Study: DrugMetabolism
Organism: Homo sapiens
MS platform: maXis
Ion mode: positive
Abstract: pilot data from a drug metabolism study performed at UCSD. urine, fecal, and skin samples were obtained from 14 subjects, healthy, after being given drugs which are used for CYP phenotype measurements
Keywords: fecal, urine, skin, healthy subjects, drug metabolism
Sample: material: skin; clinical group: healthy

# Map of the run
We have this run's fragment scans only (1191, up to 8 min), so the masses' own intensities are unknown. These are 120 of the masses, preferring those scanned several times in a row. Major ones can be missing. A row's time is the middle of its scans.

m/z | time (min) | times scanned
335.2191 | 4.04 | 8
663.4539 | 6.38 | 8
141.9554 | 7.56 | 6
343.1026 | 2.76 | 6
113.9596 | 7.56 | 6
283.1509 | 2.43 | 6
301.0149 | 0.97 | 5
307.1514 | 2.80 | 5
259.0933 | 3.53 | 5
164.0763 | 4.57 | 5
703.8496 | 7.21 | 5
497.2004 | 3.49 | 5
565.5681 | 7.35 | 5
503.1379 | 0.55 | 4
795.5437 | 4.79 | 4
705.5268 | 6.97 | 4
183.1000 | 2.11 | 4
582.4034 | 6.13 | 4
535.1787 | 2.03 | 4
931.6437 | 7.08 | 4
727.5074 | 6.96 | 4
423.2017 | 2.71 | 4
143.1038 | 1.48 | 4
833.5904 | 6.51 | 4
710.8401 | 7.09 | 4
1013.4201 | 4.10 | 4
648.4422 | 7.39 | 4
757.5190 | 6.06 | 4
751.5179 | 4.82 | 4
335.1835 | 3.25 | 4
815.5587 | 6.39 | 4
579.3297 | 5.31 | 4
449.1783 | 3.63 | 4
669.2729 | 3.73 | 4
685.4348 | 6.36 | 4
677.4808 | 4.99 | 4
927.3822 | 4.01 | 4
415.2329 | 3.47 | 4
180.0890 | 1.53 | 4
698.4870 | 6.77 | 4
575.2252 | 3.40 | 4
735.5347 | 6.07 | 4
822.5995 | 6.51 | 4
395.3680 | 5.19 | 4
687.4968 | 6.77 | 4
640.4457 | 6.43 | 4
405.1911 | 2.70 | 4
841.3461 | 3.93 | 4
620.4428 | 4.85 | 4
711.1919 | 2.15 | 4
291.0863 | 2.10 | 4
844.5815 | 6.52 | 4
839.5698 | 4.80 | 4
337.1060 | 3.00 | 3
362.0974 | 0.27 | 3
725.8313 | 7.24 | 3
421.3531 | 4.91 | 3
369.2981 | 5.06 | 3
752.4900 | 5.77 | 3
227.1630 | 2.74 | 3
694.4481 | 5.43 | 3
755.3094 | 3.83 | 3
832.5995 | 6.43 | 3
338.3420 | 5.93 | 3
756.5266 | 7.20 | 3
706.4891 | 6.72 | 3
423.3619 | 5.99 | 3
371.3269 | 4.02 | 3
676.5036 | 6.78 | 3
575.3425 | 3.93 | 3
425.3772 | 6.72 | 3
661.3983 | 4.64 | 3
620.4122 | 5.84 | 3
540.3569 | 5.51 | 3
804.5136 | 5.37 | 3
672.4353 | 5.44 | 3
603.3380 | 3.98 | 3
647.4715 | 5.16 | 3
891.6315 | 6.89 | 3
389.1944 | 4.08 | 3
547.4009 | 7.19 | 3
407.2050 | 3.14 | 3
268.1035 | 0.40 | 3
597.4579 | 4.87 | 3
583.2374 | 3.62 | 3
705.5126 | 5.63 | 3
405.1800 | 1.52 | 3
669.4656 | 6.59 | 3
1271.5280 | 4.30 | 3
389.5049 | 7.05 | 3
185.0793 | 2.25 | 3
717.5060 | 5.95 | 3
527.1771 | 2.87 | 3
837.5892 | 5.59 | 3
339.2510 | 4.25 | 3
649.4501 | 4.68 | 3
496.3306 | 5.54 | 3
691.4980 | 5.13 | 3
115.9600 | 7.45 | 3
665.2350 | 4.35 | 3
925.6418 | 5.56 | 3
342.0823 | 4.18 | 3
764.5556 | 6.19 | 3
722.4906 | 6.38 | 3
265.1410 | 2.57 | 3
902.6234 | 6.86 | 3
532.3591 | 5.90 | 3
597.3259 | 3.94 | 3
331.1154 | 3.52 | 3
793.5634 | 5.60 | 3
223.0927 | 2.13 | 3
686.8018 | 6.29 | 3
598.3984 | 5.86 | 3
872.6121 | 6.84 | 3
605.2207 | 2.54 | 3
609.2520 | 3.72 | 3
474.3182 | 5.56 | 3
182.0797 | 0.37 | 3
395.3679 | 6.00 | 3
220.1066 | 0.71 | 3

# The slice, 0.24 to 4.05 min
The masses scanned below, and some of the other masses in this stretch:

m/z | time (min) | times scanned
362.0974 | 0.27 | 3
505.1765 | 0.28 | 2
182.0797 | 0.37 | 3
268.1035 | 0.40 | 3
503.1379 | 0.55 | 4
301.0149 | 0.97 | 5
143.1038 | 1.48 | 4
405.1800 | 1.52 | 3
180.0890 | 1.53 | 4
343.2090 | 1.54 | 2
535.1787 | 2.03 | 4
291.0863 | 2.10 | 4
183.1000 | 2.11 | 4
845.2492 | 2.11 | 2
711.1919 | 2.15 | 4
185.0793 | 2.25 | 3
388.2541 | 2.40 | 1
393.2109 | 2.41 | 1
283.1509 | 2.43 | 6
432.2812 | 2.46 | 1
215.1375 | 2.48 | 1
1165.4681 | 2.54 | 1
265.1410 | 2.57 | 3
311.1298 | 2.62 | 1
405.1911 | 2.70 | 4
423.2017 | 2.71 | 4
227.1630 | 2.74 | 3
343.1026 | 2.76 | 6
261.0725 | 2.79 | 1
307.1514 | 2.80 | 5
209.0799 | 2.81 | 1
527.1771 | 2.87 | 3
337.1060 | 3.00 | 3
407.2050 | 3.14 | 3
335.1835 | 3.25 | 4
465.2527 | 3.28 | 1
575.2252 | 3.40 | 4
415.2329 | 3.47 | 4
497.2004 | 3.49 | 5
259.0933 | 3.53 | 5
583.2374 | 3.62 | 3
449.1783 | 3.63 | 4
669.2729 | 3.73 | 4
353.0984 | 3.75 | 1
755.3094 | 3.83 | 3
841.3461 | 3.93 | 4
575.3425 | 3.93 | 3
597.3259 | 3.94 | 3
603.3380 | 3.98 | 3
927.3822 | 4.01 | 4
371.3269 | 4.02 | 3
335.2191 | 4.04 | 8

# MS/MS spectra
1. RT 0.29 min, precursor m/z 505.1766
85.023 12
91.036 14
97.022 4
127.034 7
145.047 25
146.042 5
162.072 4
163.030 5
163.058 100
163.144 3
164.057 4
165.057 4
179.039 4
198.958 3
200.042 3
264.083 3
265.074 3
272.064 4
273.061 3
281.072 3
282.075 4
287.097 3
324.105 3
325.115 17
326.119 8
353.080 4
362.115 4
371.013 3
Likely formula C18H32O16 ([M+H]+, ion C18H33O16+). Confidence 0.96.

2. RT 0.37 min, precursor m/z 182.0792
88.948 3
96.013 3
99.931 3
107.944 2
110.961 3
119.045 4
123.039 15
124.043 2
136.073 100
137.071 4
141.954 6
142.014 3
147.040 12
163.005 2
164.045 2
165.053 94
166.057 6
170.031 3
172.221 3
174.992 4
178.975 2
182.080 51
Putatively Tyrosine (C9H11NO3, [M+H]+): NC(Cc1ccc(O)cc1)C(=O)O

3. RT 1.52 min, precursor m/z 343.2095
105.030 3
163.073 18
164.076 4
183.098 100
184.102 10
The ion is C16H32NaO6+. Confidence 0.97.

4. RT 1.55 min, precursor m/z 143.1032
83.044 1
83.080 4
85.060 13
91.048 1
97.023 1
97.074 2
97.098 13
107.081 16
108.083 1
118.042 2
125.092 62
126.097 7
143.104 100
Tentative composition C6H16NaO2+. Another ion of the same compound would help confirm this. Confidence 0.78.

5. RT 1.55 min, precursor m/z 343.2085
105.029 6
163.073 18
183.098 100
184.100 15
The ion is C16H32NaO6+. Confidence 0.97.

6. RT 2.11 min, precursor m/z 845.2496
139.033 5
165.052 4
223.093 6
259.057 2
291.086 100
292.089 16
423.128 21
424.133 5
The ion is C40H45O20+. Confidence 0.94. Class: Flavonoids.

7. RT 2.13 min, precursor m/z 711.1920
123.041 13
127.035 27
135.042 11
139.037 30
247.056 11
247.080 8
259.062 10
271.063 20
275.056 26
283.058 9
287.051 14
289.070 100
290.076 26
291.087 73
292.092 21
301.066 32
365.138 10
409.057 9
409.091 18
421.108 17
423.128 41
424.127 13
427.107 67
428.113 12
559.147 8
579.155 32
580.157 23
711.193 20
Likely formula C35H34O16 ([M+H]+, ion C35H35O16+). Confidence 0.96.
Ranked candidates for C35H34O16 [M+H]+:
- Oc1cc(O)c2c(c1)OC(c1ccc(O)c(O)c1)C(OC1OCC(O)C(O)C1O)C2c1c(O)cc(O)c2c1OC(c1ccc(O)c(O)c1)C(O)C2 (in silico) 0.09
- Oc1cc(O)c2c(c1)OC(c1ccc(O)c(O)c1)C(O)C2c1c(OC2OCC(O)C(O)C2O)cc(O)c2c1OC(c1ccc(O)c(O)c1)C(O)C2 0.07
- not listed 0.84

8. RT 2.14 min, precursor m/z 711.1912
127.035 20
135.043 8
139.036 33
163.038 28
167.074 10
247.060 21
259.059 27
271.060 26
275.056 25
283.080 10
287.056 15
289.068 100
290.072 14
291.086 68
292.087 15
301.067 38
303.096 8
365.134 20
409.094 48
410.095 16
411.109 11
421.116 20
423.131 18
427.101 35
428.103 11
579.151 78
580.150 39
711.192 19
Peaks explained: 579.151 C30H27O12+, 289.068 C15H13O6+. Likely formula C35H34O16 ([M+H]+, ion C35H35O16+). Confidence 0.98. Class: Flavonoids.
Ranked candidates for C35H34O16 [M+H]+:
- Oc1cc(O)c2c(c1)OC(c1ccc(O)c(O)c1)C(OC1OCC(O)C(O)C1O)C2c1c(O)cc(O)c2c1OC(c1ccc(O)c(O)c1)C(O)C2 (in silico) 0.09
- Oc1cc(O)c2c(c1)OC(c1ccc(O)c(O)c1)C(O)C2c1c(OC2OCC(O)C(O)C2O)cc(O)c2c1OC(c1ccc(O)c(O)c1)C(O)C2 0.07
- not listed 0.84

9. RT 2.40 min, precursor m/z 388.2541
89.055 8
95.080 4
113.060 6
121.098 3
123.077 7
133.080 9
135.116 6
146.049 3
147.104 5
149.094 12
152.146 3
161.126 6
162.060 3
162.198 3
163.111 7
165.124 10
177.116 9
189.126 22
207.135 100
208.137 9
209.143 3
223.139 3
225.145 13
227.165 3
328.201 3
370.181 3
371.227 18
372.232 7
Likely Octaethylene glycol, OCCOCCOCCOCCOCCOCCOCCOCCO (C16H34O9, [M+NH4]+). Confidence 0.76.
Ranked candidates for C16H34O9 [M+NH4]+:
- Octaethylene glycol, OCCOCCOCCOCCOCCOCCOCCOCCO 0.76
- not listed 0.24

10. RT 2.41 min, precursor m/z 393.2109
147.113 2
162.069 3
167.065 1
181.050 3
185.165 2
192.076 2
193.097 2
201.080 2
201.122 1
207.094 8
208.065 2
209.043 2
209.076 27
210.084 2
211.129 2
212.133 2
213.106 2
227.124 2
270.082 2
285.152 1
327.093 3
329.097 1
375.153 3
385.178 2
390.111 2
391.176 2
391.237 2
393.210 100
Appears at about the same time as scan 9, and the two masses fit one molecule, C16H34O9, as [M+NH4]+ there and [M+Na]+ here. The ion is then C16H34NaO9+.

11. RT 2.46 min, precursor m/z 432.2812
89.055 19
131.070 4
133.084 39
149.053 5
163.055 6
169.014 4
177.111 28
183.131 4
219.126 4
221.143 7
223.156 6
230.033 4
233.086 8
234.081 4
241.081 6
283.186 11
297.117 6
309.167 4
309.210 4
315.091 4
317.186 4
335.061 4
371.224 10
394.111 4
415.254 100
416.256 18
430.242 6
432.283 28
The ion is C18H42NO10+. Another ion of the same compound would help confirm this. Confidence 0.93.

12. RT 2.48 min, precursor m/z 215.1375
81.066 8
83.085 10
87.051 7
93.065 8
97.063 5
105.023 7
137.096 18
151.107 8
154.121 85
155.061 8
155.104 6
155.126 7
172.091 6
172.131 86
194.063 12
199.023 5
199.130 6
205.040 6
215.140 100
Fragments: 172.131 C9H18NO2+, 154.121 C9H16NO+. Likely formula C10H18N2O3 ([M+H]+, ion C10H19N2O3+). Confidence 0.94.
Ranked candidates for C10H18N2O3 [M+H]+:
- Dethiobiotin, CC1NC(=O)NC1CCCCCC(=O)O 0.37
- 2-[1-[(carbamoylamino)methyl]cyclohexyl]acetic acid, NC(=O)NCC1(CC(=O)O)CCCCC1 0.16
- not listed 0.47

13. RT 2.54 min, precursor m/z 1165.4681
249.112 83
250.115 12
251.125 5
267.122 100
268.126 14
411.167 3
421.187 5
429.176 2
The ion is C56H77O26+. Confidence 1.00.

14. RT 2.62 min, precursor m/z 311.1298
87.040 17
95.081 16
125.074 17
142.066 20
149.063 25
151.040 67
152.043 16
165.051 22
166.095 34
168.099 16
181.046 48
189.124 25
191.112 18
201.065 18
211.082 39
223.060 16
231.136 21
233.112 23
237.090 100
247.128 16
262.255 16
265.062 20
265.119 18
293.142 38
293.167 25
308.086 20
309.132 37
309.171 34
Tentative composition C19H19O4+. This scan alone may not settle the call.

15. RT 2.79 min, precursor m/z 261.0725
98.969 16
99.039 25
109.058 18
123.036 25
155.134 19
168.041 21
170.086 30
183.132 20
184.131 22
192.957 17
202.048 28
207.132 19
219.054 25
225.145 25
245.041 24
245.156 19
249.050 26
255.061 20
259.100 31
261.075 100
Tentative composition C12H14NaO5+. Another ion of the same compound would help confirm this.

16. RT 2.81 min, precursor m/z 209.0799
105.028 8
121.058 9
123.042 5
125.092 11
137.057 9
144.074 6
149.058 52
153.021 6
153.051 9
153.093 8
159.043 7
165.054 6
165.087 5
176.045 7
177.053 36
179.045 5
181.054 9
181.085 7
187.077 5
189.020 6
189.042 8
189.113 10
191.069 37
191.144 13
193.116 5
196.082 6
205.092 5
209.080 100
The ion is C11H13O4+. Confidence 0.98.
Ranked candidates for C11H12O4 [M+H]+:
- Sinapaldehyde, COc1cc(C=CC=O)cc(OC)c1O 0.07
- COC1=CC(CC=O)C(=O)C2COC=C12 0.04
- COC(=O)C1=CC2OC1(C)C1(CC1)C2=O 0.03
- not listed 0.86

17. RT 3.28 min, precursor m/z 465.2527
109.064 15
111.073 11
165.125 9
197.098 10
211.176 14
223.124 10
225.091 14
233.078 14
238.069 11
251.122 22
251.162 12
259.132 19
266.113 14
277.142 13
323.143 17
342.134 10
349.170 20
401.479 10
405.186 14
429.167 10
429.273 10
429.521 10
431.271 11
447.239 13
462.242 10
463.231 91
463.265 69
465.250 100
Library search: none. No formula scored well. Neutral losses: H2O to 447.239, HCl to 429.273.

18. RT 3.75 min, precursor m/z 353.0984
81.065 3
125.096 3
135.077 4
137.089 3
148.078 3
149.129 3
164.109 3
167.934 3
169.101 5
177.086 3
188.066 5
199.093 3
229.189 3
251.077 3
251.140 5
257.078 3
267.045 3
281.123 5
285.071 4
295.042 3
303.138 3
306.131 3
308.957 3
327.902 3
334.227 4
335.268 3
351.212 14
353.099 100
Tentative composition C18H18NaO6+. Another ion of the same compound would help confirm this.

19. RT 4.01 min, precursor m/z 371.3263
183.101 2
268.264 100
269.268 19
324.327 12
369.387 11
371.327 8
The ion is C21H43N2O3+. Confidence 0.99.

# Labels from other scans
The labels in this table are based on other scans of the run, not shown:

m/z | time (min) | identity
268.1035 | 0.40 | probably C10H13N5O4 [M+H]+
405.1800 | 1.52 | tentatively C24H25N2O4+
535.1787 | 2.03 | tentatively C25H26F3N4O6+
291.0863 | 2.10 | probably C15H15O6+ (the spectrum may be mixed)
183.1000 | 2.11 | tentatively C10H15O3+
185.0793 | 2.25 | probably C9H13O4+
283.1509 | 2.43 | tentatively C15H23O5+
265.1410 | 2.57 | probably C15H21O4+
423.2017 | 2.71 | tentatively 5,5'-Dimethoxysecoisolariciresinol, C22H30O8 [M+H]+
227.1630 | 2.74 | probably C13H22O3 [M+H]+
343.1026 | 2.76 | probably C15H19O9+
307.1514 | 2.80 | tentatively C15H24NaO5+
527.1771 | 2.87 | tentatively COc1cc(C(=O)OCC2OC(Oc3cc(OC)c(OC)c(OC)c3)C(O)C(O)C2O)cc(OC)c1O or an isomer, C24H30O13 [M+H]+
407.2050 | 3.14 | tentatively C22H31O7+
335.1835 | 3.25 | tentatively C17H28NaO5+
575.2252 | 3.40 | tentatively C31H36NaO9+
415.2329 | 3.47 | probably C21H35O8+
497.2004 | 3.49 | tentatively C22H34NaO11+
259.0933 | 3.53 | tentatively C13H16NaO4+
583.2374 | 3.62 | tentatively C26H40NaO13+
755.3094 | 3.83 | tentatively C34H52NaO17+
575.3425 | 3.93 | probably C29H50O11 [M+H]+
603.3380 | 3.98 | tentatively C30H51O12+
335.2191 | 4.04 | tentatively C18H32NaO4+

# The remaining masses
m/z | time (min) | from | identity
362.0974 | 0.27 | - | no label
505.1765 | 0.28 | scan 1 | probably C18H32O16 [M+H]+
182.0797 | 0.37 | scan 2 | putatively Tyrosine, C9H11NO3 [M+H]+
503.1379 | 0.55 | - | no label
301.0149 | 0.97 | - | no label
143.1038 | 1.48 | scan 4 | tentatively C6H16NaO2+
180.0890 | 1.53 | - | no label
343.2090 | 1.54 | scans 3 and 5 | C16H32NaO6+
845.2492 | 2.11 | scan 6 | C40H45O20+
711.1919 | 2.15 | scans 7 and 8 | probably C35H34O16 [M+H]+
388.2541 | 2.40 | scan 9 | likely Octaethylene glycol, C16H34O9 [M+NH4]+, usually a lab contaminant
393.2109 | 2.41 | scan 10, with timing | probably [M+Na]+ of the molecule that gives 388.2541 (likely Octaethylene glycol), usually a lab contaminant
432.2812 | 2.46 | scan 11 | probably C18H42NO10+, in a PEG-type series, so probably a contaminant
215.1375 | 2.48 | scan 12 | probably C10H18N2O3 [M+H]+
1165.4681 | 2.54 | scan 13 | C56H77O26+
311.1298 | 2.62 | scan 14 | tentatively C19H19O4+
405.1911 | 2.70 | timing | probably [M+H-H2O]+ of the molecule that gives 423.2017 (tentatively 5,5'-Dimethoxysecoisolariciresinol)
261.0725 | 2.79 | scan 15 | tentatively C12H14NaO5+
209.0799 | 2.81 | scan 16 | C11H13O4+
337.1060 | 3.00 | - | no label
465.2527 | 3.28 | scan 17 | no label
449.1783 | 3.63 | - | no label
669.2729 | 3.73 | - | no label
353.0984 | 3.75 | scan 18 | tentatively C18H18NaO6+
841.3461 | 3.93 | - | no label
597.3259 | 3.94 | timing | probably [M+Na]+ of the molecule that gives 575.3425 (C29H50O11)
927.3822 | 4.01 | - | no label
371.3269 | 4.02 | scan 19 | C21H43N2O3+

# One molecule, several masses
- At 2.40 min, 2 masses probably come from one molecule, likely Octaethylene glycol (C16H34O9), usually a lab contaminant: 388.2541 [M+NH4]+ and 393.2109 [M+Na]+.
- At 2.71 min, 2 masses probably come from one molecule, tentatively 5,5'-Dimethoxysecoisolariciresinol (C22H30O8): 423.2017 [M+H]+ and 405.1911 [M+H-H2O]+.
- At 3.93 min, 2 masses probably come from one molecule, C29H50O11: 575.3425 [M+H]+ and 597.3259 [M+Na]+.